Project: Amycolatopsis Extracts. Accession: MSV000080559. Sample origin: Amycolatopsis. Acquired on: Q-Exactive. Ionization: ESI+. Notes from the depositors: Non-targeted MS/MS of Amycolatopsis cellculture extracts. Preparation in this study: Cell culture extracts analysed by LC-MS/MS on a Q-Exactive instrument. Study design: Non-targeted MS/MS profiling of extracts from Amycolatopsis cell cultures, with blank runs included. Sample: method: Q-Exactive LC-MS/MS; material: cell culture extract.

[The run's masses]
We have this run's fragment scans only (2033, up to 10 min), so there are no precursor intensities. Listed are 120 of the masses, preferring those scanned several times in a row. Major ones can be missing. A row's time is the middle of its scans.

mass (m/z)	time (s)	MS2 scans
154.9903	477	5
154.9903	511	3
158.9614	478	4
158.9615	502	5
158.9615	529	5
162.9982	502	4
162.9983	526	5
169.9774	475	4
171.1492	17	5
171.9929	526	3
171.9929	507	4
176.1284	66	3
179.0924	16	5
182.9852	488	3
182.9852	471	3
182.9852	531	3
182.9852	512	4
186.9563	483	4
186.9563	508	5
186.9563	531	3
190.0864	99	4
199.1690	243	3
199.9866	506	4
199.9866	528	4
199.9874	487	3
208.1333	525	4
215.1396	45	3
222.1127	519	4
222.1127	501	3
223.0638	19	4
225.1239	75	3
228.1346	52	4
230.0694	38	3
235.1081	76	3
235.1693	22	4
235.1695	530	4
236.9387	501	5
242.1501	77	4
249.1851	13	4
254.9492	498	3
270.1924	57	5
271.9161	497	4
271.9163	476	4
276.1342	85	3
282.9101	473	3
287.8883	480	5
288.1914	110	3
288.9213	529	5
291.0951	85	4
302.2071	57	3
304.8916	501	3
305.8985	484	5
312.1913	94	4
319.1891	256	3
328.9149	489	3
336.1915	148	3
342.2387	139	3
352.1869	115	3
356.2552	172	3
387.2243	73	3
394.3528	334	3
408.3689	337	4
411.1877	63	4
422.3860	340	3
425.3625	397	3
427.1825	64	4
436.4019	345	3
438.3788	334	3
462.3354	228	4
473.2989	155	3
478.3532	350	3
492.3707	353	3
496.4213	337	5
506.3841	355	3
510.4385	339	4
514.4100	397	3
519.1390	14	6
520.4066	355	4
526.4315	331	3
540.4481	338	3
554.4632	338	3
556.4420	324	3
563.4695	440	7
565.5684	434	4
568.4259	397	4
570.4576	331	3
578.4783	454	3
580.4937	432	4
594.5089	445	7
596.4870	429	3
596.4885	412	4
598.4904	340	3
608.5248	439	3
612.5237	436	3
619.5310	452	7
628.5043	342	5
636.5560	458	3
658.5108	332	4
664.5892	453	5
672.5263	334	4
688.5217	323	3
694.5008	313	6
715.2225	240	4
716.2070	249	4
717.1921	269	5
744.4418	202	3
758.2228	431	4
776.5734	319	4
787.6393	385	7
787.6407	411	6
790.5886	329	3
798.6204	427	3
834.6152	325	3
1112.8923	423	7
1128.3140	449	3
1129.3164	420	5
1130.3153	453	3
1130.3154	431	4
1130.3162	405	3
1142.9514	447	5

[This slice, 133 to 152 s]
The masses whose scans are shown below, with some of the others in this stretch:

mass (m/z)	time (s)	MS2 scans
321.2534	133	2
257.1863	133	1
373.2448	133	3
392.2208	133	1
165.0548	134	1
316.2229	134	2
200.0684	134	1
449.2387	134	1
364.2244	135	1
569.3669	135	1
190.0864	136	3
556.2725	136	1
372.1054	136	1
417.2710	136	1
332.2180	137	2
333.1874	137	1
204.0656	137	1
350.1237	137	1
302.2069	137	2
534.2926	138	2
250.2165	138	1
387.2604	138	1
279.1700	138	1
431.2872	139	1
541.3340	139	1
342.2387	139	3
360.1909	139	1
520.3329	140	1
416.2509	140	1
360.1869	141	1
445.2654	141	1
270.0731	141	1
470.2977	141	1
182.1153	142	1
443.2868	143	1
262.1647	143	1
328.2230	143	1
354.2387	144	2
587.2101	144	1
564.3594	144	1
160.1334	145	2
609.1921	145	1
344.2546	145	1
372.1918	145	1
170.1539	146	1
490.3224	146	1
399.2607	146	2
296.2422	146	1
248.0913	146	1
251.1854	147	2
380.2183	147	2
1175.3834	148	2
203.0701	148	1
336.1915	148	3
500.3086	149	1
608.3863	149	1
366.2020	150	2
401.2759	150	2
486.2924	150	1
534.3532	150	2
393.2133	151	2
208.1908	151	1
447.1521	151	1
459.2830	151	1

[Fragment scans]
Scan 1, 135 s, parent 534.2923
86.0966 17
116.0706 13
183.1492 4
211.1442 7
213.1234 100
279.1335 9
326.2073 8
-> C26H40N5O7+; most likely C26H39N5O7 as [M+H]+. No structure assigned. Estimated probability 0.94.
Peaks:
- 326.2073 C16H28N3O4+
- 279.1335 C14H19N2O4+
- 213.1234 C10H17N2O3+
- 211.1442 C11H19N2O2+
- 116.0706 C5H10NO2+
- 86.0966 C5H12N+

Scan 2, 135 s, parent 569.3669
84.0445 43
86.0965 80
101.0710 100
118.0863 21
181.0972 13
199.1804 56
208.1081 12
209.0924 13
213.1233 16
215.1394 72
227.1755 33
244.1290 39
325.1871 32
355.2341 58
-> C27H49N6O7+; most likely C27H48N6O7 as [M+H]+. No structure assigned. Estimated probability 0.97. Class: Polypeptides.
Peaks:
- 355.2341 C17H31N4O4+
- 325.1871 C15H25N4O4+
- 244.1290 C10H18N3O4+
- 227.1755 C12H23N2O2+
- 215.1394 C10H19N2O3+
- 213.1233 C10H17N2O3+
- 209.0924 C10H13N2O3+
- 208.1081 C10H14N3O2+
- 199.1804 C11H23N2O+
- 181.0972 C9H13N2O2+
- 118.0863 C5H12NO2+
- 101.0710 C4H9N2O+
- 86.0965 C5H12N+
- 84.0445 C4H6NO+

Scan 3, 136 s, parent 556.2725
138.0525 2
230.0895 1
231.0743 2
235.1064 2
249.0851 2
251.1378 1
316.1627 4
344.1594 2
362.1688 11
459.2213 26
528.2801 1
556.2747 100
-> Elutes with scan 1, and the two masses fit one molecule, C26H39N5O7, as [M+H]+ there and [M+Na]+ here. That would make the ion C26H39N5NaO7+.
Chance of each structure for C26H39N5O7 [M+Na]+:
- CCC(C)C(NC(=O)C1CCCN1C(=O)C1CCC(=O)N1)C(=O)N1CCCC1C(=O)N1CCCC1C(=O)O (in silico): 9%
- CC(C)CC(NC(=O)C1CCCN1C(=O)C1CCC(=O)N1)C(=O)N1CCCC1C(=O)N1CCCC1C(=O)O (in silico): 4%
- not listed: 87%
Peaks:
- 556.2747 C26H39N5NaO7+ (precursor)
- 459.2213 C21H32N4NaO6+ (C5H7NO lost)
- 249.0851 C10H14N2NaO4+
- 235.1064 C10H16N2NaO3+
- 231.0743 C10H12N2NaO3+
- 138.0525 C5H9NNaO2+

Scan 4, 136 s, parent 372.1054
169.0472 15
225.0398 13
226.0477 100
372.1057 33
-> C17H19NNaO7+; most likely C17H19NO7 as [M+Na]+. No structure assigned. Estimated probability 0.72.
Peaks:
- 372.1057 C17H19NNaO7+ (precursor)
- 226.0477 C11H9NNaO3+ (C6H10O4 lost)
- 225.0398 C10H9O6+ (C7H10NNaO lost)
- 169.0472 C6H10NaO4+

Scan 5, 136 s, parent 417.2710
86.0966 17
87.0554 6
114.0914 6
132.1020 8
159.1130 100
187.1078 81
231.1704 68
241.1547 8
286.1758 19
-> C19H37N4O6+; most likely C19H36N4O6 as [M+H]+. No structure assigned. Estimated probability 0.99.
Chance of each structure for C19H36N4O6 [M+H]+:
- CC(C)CC(NC(=O)C(NC(=O)C(NC(=O)C(N)CO)C(C)C)C(C)C)C(=O)O (in silico): 12%
- CCC(C)C(NC(=O)C(NC(=O)C(NC(=O)C(N)CO)C(C)C)C(C)C)C(=O)O (in silico): 5%
- not listed: 83%
Peaks:
- 286.1758 C13H24N3O4+ (C6H13NO2 lost)
- 241.1547 C12H21N2O3+ (C7H16N2O3 lost)
- 231.1704 C11H23N2O3+ (C8H14N2O3 lost)
- 187.1078 C8H15N2O3+
- 159.1130 C7H15N2O2+
- 132.1020 C6H14NO2+
- 114.0914 C6H12NO+
- 87.0554 C3H7N2O+
- 86.0966 C5H12N+

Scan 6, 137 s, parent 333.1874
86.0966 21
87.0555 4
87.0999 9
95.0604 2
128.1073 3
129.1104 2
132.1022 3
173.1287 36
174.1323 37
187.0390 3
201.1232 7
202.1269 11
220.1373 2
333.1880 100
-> Low-mass fragments fit 132.1022 C6H14NO2+, 128.1073 C7H14NO+, 87.0555 C3H7N2O+, 86.0966 C5H12N+. No formula scored well. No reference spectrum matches.

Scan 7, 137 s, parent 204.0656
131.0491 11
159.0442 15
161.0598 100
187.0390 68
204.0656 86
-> The ion is C11H10NO3+. Estimated probability 0.99.
Peaks:
- 204.0656 C11H10NO3+ (precursor)
- 187.0390 C11H7O3+ (NH3 lost)
- 161.0598 C10H9O2+ (HNCO lost)
- 159.0442 C10H7O2+ (CH3NO lost)
- 131.0491 C9H7O+ (C2H3NO2 lost)

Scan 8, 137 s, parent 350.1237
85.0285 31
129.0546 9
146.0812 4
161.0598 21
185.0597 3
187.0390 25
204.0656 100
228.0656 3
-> Elutes with scan 4, and together they fit one molecule, C17H19NO7, as [M+Na]+ there and [M+H]+ here. The ion is then C17H20NO7+.
Peaks:
- 204.0656 C11H10NO3+ (C6H10O4 lost)
- 187.0390 C11H7O3+ (C6H13NO4 lost)
- 161.0598 C10H9O2+ (C7H11NO5 lost)
- 129.0546 C6H9O3+
- 85.0285 C4H5O2+

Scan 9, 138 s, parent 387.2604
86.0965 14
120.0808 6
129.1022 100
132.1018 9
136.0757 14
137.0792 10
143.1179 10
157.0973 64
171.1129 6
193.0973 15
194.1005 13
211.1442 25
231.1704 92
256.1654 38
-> C18H35N4O5+; most likely C18H34N4O5 as [M+H]+. No structure assigned. Estimated probability 0.98. Class: Polypeptides.
Chance of each structure for C18H34N4O5 [M+H]+:
- CC(C)CC(NC(=O)C(NC(=O)C(NC(=O)CN)C(C)C)C(C)C)C(=O)O (in silico): 9%
- CCC(C)C(NC(=O)C(NC(=O)C(NC(=O)CN)C(C)C)C(C)C)C(=O)O (in silico): 6%
- not listed: 85%
Peaks:
- 256.1654 C12H22N3O3+ (C6H13NO2 lost)
- 231.1704 C11H23N2O3+ (C7H12N2O2 lost)
- 211.1442 C11H19N2O2+ (C7H16N2O3 lost)
- 193.0973 C10H13N2O2+
- 171.1129 C8H15N2O2+
- 157.0973 C7H13N2O2+
- 143.1179 C7H15N2O+
- 136.0757 C8H10NO+
- 132.1018 C6H14NO2+
- 129.1022 C6H13N2O+
- 120.0808 C8H10N+
- 86.0965 C5H12N+

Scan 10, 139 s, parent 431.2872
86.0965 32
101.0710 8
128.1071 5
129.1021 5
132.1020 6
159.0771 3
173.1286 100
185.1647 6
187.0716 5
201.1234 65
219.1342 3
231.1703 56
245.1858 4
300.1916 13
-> C20H39N4O6+; most likely C20H38N4O6 as [M+H]+. No structure assigned. Estimated probability 0.97.
Chance of each structure for C20H38N4O6 [M+H]+:
- CC(C)CC(NC(=O)C(NC(=O)C(NC(=O)C(N)C(C)O)C(C)C)C(C)C)C(=O)O (in silico): 8%
- CCC(C)C(NC(=O)C(NC(=O)C(NC(=O)C(N)C(C)O)C(C)C)C(C)C)C(=O)O (in silico): 6%
- not listed: 86%
Peaks:
- 300.1916 C14H26N3O4+ (C6H13NO2 lost)
- 231.1703 C11H23N2O3+
- 201.1234 C9H17N2O3+
- 187.0716 C7H11N2O4+
- 185.1647 C10H21N2O+
- 173.1286 C8H17N2O2+
- 132.1020 C6H14NO2+
- 129.1021 C6H13N2O+
- 128.1071 C7H14NO+
- 101.0710 C4H9N2O+
- 86.0965 C5H12N+

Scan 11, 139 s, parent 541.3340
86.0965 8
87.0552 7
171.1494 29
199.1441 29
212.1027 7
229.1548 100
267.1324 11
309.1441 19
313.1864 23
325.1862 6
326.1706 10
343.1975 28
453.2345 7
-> C25H45N6O7+; most likely C25H44N6O7 as [M+H]+. No structure assigned. Estimated probability 0.98.
Peaks:
- 453.2345 C21H33N4O7+ (C4H12N2 lost)
- 343.1975 C15H27N4O5+ (C10H18N2O2 lost)
- 326.1706 C15H24N3O5+
- 325.1862 C15H25N4O4+
- 313.1864 C14H25N4O4+
- 309.1441 C15H21N2O5+
- 229.1548 C11H21N2O3+
- 212.1027 C9H14N3O3+
- 199.1441 C10H19N2O2+
- 171.1494 C9H19N2O+
- 87.0552 C3H7N2O+
- 86.0965 C5H12N+

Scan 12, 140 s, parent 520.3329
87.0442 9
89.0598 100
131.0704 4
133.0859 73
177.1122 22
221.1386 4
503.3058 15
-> undecaethylene glycol, C22H46O12, [M+NH4]+, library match (level 2). SMILES OCCOCCOCCOCCOCCOCCOCCOCCOCCOCCOCCO. Class: Organooxygen compounds.
Peaks:
- 503.3058 C22H47O12+ (NH3 lost)
- 221.1386 C10H21O5+
- 177.1122 C8H17O4+
- 133.0859 C6H13O3+
- 131.0704 C6H11O3+
- 89.0598 C4H9O2+
- 87.0442 C4H7O2+

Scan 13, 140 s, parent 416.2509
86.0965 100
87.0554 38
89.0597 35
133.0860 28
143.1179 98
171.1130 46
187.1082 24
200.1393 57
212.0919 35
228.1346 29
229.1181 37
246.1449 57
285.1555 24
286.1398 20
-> C18H34N5O6+; most likely C18H33N5O6 as [M+H]+. No structure assigned. Estimated probability 0.96. Class: Polypeptides.
Peaks:
- 286.1398 C12H20N3O5+ (C6H14N2O lost)
- 285.1555 C12H21N4O4+ (C6H13NO2 lost)
- 246.1449 C10H20N3O4+ (C8H14N2O2 lost)
- 229.1181 C10H17N2O4+ (C8H17N3O2 lost)
- 228.1346 C10H18N3O3+ (C8H16N2O3 lost)
- 212.0919 C10H14NO4+
- 200.1393 C9H18N3O2+
- 187.1082 C8H15N2O3+
- 171.1130 C8H15N2O2+
- 143.1179 C7H15N2O+
- 133.0860 C6H13O3+
- 89.0597 C4H9O2+
- 87.0554 C3H7N2O+
- 86.0965 C5H12N+

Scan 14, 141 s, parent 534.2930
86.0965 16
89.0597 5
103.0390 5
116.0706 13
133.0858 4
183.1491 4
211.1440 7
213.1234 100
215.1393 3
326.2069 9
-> C26H40N5O7+; most likely C26H39N5O7 as [M+H]+. No structure assigned. Estimated probability 0.91.
Peaks:
- 326.2069 C16H28N3O4+
- 213.1234 C10H17N2O3+
- 211.1440 C11H19N2O2+
- 183.1491 C10H19N2O+
- 116.0706 C5H10NO2+
- 103.0390 C4H7O3+
- 86.0965 C5H12N+

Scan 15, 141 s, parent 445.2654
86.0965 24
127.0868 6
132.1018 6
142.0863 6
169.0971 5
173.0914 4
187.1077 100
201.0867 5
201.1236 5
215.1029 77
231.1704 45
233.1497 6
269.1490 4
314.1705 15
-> C20H37N4O7+; most likely C20H36N4O7 as [M+H]+. No structure assigned. Estimated probability 0.98. Class: Polypeptides.
Peaks:
- 314.1705 C14H24N3O5+ (C6H13NO2 lost)
- 233.1497 C10H21N2O4+
- 231.1704 C11H23N2O3+
- 215.1029 C9H15N2O4+
- 201.1236 C9H17N2O3+
- 201.0867 C8H13N2O4+
- 187.1077 C8H15N2O3+
- 169.0971 C8H13N2O2+
- 142.0863 C7H12NO2+
- 132.1018 C6H14NO2+
- 127.0868 C6H11N2O+
- 86.0965 C5H12N+

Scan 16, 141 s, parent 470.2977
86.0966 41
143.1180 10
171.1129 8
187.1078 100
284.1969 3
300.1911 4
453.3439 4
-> C22H40N5O6+; most likely C22H39N5O6 as [M+H]+. No structure assigned. Estimated probability 0.95. Class: Polypeptides.
Chance of each structure for C22H39N5O6 [M+H]+:
- CCC(C)C(NC(=O)CNC(=O)C(N)CC(C)C)C(=O)N1CCCC1C(=O)NC(C)C(=O)O (in silico): 7%
- CC(C)CC(NC(=O)CN)C(=O)NC(CC(C)C)C(=O)N1CCCC1C(=O)NC(C)C(=O)O (in silico): 3%
- not listed: 90%
Peaks:
- 187.1078 C8H15N2O3+
- 171.1129 C8H15N2O2+
- 143.1180 C7H15N2O+
- 86.0966 C5H12N+

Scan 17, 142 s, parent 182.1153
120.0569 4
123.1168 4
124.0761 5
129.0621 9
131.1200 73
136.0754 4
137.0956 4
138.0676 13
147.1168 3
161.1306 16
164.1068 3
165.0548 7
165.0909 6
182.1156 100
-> The ion is C8H17NNaO2+. Another ion of the same compound would help confirm this. Some main peaks are unassigned, so the spectrum may be mixed.

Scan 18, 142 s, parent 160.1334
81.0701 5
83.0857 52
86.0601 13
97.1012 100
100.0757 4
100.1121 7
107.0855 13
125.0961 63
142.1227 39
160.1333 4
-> The ion is C8H18NO2+. Estimated probability 1.00.
Peaks:
- 160.1333 C8H18NO2+ (precursor)
- 142.1227 C8H16NO+ (H2O lost)
- 125.0961 C8H13O+ (H2O + NH3 lost)
- 107.0855 C8H11+ (2 H2O + NH3 lost)
- 100.1121 C6H14N+ (C2H4O2 lost)
- 97.1012 C7H13+ (CH5NO2 lost)
- 86.0601 C4H8NO+ (C4H10O lost)
- 83.0857 C6H11+ (C2H7NO2 lost)
- 81.0701 C6H9+

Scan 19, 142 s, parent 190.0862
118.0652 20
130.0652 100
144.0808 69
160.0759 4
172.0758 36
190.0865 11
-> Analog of Indolelactic acid (O=C(O)C(O)Cc1c[nH]c2ccccc12); mass difference -15.9949, -O. (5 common, 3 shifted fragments) That gives C11H11NO2 ([M+H]+). The formula is firmer than the structure.
Peaks:
- 190.0865 C11H12NO2+ (precursor)
- 172.0758 C11H10NO+ (H2O lost)
- 160.0759 C10H10NO+ (CH2O lost)
- 144.0808 C10H10N+ (CH2O2 lost)
- 130.0652 C9H8N+ (C2H4O2 lost)
- 118.0652 C8H8N+ (C3H4O2 lost)

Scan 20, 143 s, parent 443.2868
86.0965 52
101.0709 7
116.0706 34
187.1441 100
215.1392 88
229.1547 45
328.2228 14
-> C21H39N4O6+; most likely C21H38N4O6 as [M+H]+. No structure assigned. Estimated probability 0.93.
Peaks:
- 328.2228 C16H30N3O4+ (C5H9NO2 lost)
- 229.1547 C11H21N2O3+
- 215.1392 C10H19N2O3+
- 187.1441 C9H19N2O2+
- 116.0706 C5H10NO2+
- 101.0709 C4H9N2O+
- 86.0965 C5H12N+

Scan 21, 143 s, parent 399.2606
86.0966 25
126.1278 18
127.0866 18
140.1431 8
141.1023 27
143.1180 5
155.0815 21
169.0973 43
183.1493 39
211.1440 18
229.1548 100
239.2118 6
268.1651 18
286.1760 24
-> C19H35N4O5+; most likely C19H34N4O5 as [M+H]+. No structure assigned. Estimated probability 0.95. Class: Polypeptides.
Peaks:
- 286.1760 C13H24N3O4+ (C6H11NO lost)
- 268.1651 C13H22N3O3+ (C6H13NO2 lost)
- 239.2118 C14H27N2O+ (C5H8N2O4 lost)
- 229.1548 C11H21N2O3+ (C8H14N2O2 lost)
- 211.1440 C11H19N2O2+ (C8H16N2O3 lost)
- 183.1493 C10H19N2O+
- 169.0973 C8H13N2O2+
- 155.0815 C7H11N2O2+
- 143.1180 C7H15N2O+
- 141.1023 C7H13N2O+
- 140.1431 C9H18N+
- 127.0866 C6H11N2O+
- 126.1278 C8H16N+
- 86.0966 C5H12N+

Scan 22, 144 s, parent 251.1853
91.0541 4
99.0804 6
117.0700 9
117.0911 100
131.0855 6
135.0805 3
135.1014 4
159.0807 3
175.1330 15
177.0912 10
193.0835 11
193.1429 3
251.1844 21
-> C12H27O5+; most likely C12H26O5 as [M+H]+. No structure assigned. Estimated probability 0.96. Class: Organooxygen compounds.
Chance of each structure for C12H26O5 [M+H]+:
- CC(O)COCC(C)OC(C)COCC(C)O: 29%
- Tetrapropylene glycol, CC(O)COC(C)COC(C)COC(C)CO: 18%
- CC(O)COC(C)COCC(C)OCC(C)O: 17%
- 1-[2-[2-(2-hydroxypropoxy)propoxy]propoxy]propan-2-ol, CC(O)COCC(C)OCC(C)OCC(C)O: 9%
- 3-[3-[3-(3-hydroxypropoxy)propoxy]propoxy]propan-1-ol, OCCCOCCCOCCCOCCCO: 9%
- not listed: 18%
Peaks:
- 251.1844 C12H27O5+ (precursor)
- 175.1330 C9H19O3+ (C3H8O2 lost)
- 135.1014 C6H15O3+ (C6H12O2 lost)
- 131.0855 C10H11+
- 117.0911 C6H13O2+ (C6H14O3 lost)
- 117.0700 C9H9+
- 99.0804 C6H11O+
- 91.0541 C7H7+

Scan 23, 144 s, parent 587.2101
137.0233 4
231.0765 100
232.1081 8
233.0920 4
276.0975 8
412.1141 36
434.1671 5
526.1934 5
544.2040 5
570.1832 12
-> Tentative composition C26H31N6O10+. Another ion of the same compound would help confirm this. Estimated probability 0.60.
Peaks:
- 570.1832 C26H28N5O10+ (NH3 lost)
- 544.2040 C25H30N5O9+ (HNCO lost)
- 526.1934 C25H28N5O8+ (CH3NO2 lost)
- 434.1671 C19H24N5O7+ (C7H7NO3 lost)
- 412.1141 C20H18N3O7+ (C6H13N3O3 lost)
- 276.0975 C13H14N3O4+
- 232.1081 C12H14N3O2+
- 231.0765 C12H11N2O3+

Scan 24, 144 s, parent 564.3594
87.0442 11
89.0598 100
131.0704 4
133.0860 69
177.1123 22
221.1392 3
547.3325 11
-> dodecaethylene glycol, C24H50O13, [M+NH4]+, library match (level 2). SMILES OCCOCCOCCOCCOCCOCCOCCOCCOCCOCCOCCOCCO. Belongs to Organic oxygen compounds > Organooxygen compounds.
Peaks:
- 547.3325 C24H51O13+ (NH3 lost)
- 221.1392 C10H21O5+
- 177.1123 C8H17O4+
- 133.0860 C6H13O3+
- 131.0704 C6H11O3+
- 89.0598 C4H9O2+
- 87.0442 C4H7O2+

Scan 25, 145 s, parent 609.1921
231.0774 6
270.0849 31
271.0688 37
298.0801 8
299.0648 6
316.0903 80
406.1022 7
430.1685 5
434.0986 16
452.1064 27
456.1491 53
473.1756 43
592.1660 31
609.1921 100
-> Mass differences fit NH3 to 592.1660. Tentative formulas, best first: C27H33N2O14+, score 0.51. If right, neutral C27H29NO14, [M+NH4]+. If C27H33N2O14+: assigned ions: 592.1660 C27H30NO14+, 473.1756 C20H29N2O11+, 456.1491 C20H26NO11+, 231.0774 C12H11N2O3+. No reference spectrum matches.

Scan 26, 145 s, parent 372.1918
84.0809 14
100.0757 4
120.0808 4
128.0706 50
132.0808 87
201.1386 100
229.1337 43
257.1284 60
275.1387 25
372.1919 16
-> C20H26N3O4+; most likely C20H25N3O4 as [M+H]+. No structure assigned. Estimated probability 0.97. Class: Carboxylic acids and derivatives.
Peaks:
- 372.1919 C20H26N3O4+ (precursor)
- 275.1387 C15H19N2O3+ (C5H7NO lost)
- 257.1284 C15H17N2O2+ (C5H9NO2 lost)
- 229.1337 C14H17N2O+ (C6H9NO3 lost)
- 201.1386 C13H17N2+ (C7H9NO4 lost)
- 132.0808 C9H10N+
- 128.0706 C6H10NO2+
- 120.0808 C8H10N+
- 84.0809 C5H10N+

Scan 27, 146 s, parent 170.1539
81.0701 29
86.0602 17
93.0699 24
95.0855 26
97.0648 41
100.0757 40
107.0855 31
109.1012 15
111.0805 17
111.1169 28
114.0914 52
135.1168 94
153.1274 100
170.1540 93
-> The ion is C10H20NO+. Estimated probability 1.00.
Peaks:
- 170.1540 C10H20NO+ (precursor)
- 153.1274 C10H17O+ (NH3 lost)
- 135.1168 C10H15+ (H2O + NH3 lost)
- 114.0914 C6H12NO+ (C4H8 lost)
- 111.1169 C8H15+ (C2H5NO lost)
- 111.0805 C7H11O+ (C3H9N lost)
- 109.1012 C8H13+ (C2H7NO lost)
- 107.0855 C8H11+
- 100.0757 C5H10NO+ (C5H10 lost)
- 97.0648 C6H9O+ (C4H11N lost)
- 95.0855 C7H11+ (C3H9NO lost)
- 93.0699 C7H9+
- 86.0602 C4H8NO+ (C6H12 lost)
- 81.0701 C6H9+ (C4H11NO lost)

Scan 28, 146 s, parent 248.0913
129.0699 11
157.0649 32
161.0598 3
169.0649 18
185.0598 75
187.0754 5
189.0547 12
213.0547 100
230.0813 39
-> The ion is C13H14NO4+. Estimated probability 0.98.
Peaks:
- 230.0813 C13H12NO3+ (H2O lost)
- 213.0547 C13H9O3+ (H2O + NH3 lost)
- 189.0547 C11H9O3+ (C2H5NO lost)
- 187.0754 C12H11O2+ (CH3NO2 lost)
- 185.0598 C12H9O2+ (CH5NO2 lost)
- 169.0649 C12H9O+ (CH5NO3 lost)
- 157.0649 C11H9O+ (C2H5NO3 lost)
- 129.0699 C10H9+ (C3H5NO4 lost)

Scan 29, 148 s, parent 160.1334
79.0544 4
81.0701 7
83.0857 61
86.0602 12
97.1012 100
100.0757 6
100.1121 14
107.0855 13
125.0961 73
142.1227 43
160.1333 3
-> The ion is C8H18NO2+. Estimated probability 1.00.
Peaks:
- 160.1333 C8H18NO2+ (precursor)
- 142.1227 C8H16NO+ (H2O lost)
- 125.0961 C8H13O+ (H2O + NH3 lost)
- 107.0855 C8H11+ (2 H2O + NH3 lost)
- 100.1121 C6H14N+ (C2H4O2 lost)
- 100.0757 C5H10NO+ (C3H8O lost)
- 97.1012 C7H13+ (CH5NO2 lost)
- 86.0602 C4H8NO+ (C4H10O lost)
- 83.0857 C6H11+ (C2H7NO2 lost)
- 81.0701 C6H9+
- 79.0544 C6H7+

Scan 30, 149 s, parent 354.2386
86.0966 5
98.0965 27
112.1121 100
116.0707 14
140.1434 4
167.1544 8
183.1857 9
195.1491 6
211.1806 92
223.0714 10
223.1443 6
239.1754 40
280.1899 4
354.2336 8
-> C18H32N3O4+; most likely C18H31N3O4 as [M+H]+. No structure assigned. Estimated probability 0.96.
Peaks:
- 239.1754 C13H23N2O2+ (C5H9NO2 lost)
- 223.1443 C12H19N2O2+ (C6H13NO2 lost)
- 211.1806 C12H23N2O+ (C6H9NO3 lost)
- 195.1491 C11H19N2O+ (C7H13NO3 lost)
- 183.1857 C11H23N2+ (C7H9NO4 lost)
- 167.1544 C10H19N2+ (C8H13NO4 lost)
- 140.1434 C9H18N+
- 116.0707 C5H10NO2+
- 112.1121 C7H14N+
- 98.0965 C6H12N+
- 86.0966 C5H12N+

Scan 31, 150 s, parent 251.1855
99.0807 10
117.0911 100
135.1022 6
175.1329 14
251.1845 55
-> The ion is C12H27O5+. Estimated probability 1.00. Class: Organooxygen compounds.
Peaks:
- 251.1845 C12H27O5+ (precursor)
- 175.1329 C9H19O3+ (C3H8O2 lost)
- 135.1022 C6H15O3+ (C6H12O2 lost)
- 117.0911 C6H13O2+ (C6H14O3 lost)
- 99.0807 C6H11O+

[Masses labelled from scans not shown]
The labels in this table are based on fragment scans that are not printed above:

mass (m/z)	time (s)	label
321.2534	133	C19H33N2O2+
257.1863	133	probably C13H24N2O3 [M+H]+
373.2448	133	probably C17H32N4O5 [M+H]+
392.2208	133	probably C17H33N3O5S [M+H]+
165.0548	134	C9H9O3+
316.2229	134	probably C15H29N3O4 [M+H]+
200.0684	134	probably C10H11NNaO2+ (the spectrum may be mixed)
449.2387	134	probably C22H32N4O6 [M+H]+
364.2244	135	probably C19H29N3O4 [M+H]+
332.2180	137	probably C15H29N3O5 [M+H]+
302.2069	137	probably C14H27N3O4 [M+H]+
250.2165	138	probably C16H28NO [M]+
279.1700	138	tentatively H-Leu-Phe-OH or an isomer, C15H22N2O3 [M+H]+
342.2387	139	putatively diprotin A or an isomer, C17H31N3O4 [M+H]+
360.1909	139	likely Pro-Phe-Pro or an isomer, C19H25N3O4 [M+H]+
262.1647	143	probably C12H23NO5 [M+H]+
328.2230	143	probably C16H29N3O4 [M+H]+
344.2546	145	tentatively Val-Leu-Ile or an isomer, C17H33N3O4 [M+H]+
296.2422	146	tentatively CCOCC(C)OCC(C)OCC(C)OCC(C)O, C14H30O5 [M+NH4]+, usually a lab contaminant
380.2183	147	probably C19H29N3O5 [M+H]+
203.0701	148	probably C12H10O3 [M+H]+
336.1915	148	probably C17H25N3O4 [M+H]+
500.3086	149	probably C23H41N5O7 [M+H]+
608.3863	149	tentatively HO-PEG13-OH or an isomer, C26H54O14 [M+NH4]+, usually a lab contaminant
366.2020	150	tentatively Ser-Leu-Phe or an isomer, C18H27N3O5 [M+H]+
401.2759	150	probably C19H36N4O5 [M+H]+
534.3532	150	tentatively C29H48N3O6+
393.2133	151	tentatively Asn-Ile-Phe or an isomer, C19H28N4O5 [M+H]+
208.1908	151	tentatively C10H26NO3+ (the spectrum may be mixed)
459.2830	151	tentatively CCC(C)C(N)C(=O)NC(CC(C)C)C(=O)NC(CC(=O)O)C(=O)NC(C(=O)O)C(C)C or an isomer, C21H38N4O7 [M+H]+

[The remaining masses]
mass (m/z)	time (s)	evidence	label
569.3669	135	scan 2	probably C27H48N6O7 [M+H]+
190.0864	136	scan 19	probably C11H11NO2 [M+H]+
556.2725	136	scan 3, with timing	probably [M+Na]+ of the molecule that gives 534.2926 (C26H39N5O7)
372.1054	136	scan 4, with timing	probably [M+Na]+ of the molecule that gives 350.1237 (C17H19NO7)
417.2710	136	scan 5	probably C19H36N4O6 [M+H]+
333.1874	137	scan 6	no label
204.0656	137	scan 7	C11H10NO3+
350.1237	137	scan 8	probably C17H19NO7 [M+H]+
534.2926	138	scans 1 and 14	probably C26H39N5O7 [M+H]+
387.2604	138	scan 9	probably C18H34N4O5 [M+H]+
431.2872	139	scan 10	probably C20H38N4O6 [M+H]+
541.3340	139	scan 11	probably C25H44N6O7 [M+H]+
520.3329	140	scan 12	putatively undecaethylene glycol, C22H46O12 [M+NH4]+, usually a lab contaminant
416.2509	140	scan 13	probably C18H33N5O6 [M+H]+
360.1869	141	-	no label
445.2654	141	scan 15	probably C20H36N4O7 [M+H]+
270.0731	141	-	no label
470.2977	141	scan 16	probably C22H39N5O6 [M+H]+
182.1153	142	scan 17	probably C8H17NNaO2+ (the spectrum may be mixed)
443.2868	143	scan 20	probably C21H38N4O6 [M+H]+
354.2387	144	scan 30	probably C18H31N3O4 [M+H]+
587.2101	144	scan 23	tentatively C26H31N6O10+
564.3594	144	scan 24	putatively dodecaethylene glycol, C24H50O13 [M+NH4]+, usually a lab contaminant
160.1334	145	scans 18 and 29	C8H18NO2+
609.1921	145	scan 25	no label
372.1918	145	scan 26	probably C20H25N3O4 [M+H]+
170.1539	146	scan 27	C10H20NO+
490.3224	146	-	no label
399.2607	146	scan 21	probably C19H34N4O5 [M+H]+
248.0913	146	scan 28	C13H14NO4+
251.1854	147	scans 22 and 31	probably C12H26O5 [M+H]+
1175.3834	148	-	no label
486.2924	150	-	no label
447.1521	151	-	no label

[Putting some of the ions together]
- At 137 s, 2 masses probably come from one molecule, C17H19NO7: 350.1237 [M+H]+ and 372.1054 [M+Na]+.
- At 138 s, 2 masses probably come from one molecule, C26H39N5O7: 534.2926 [M+H]+ and 556.2725 [M+Na]+.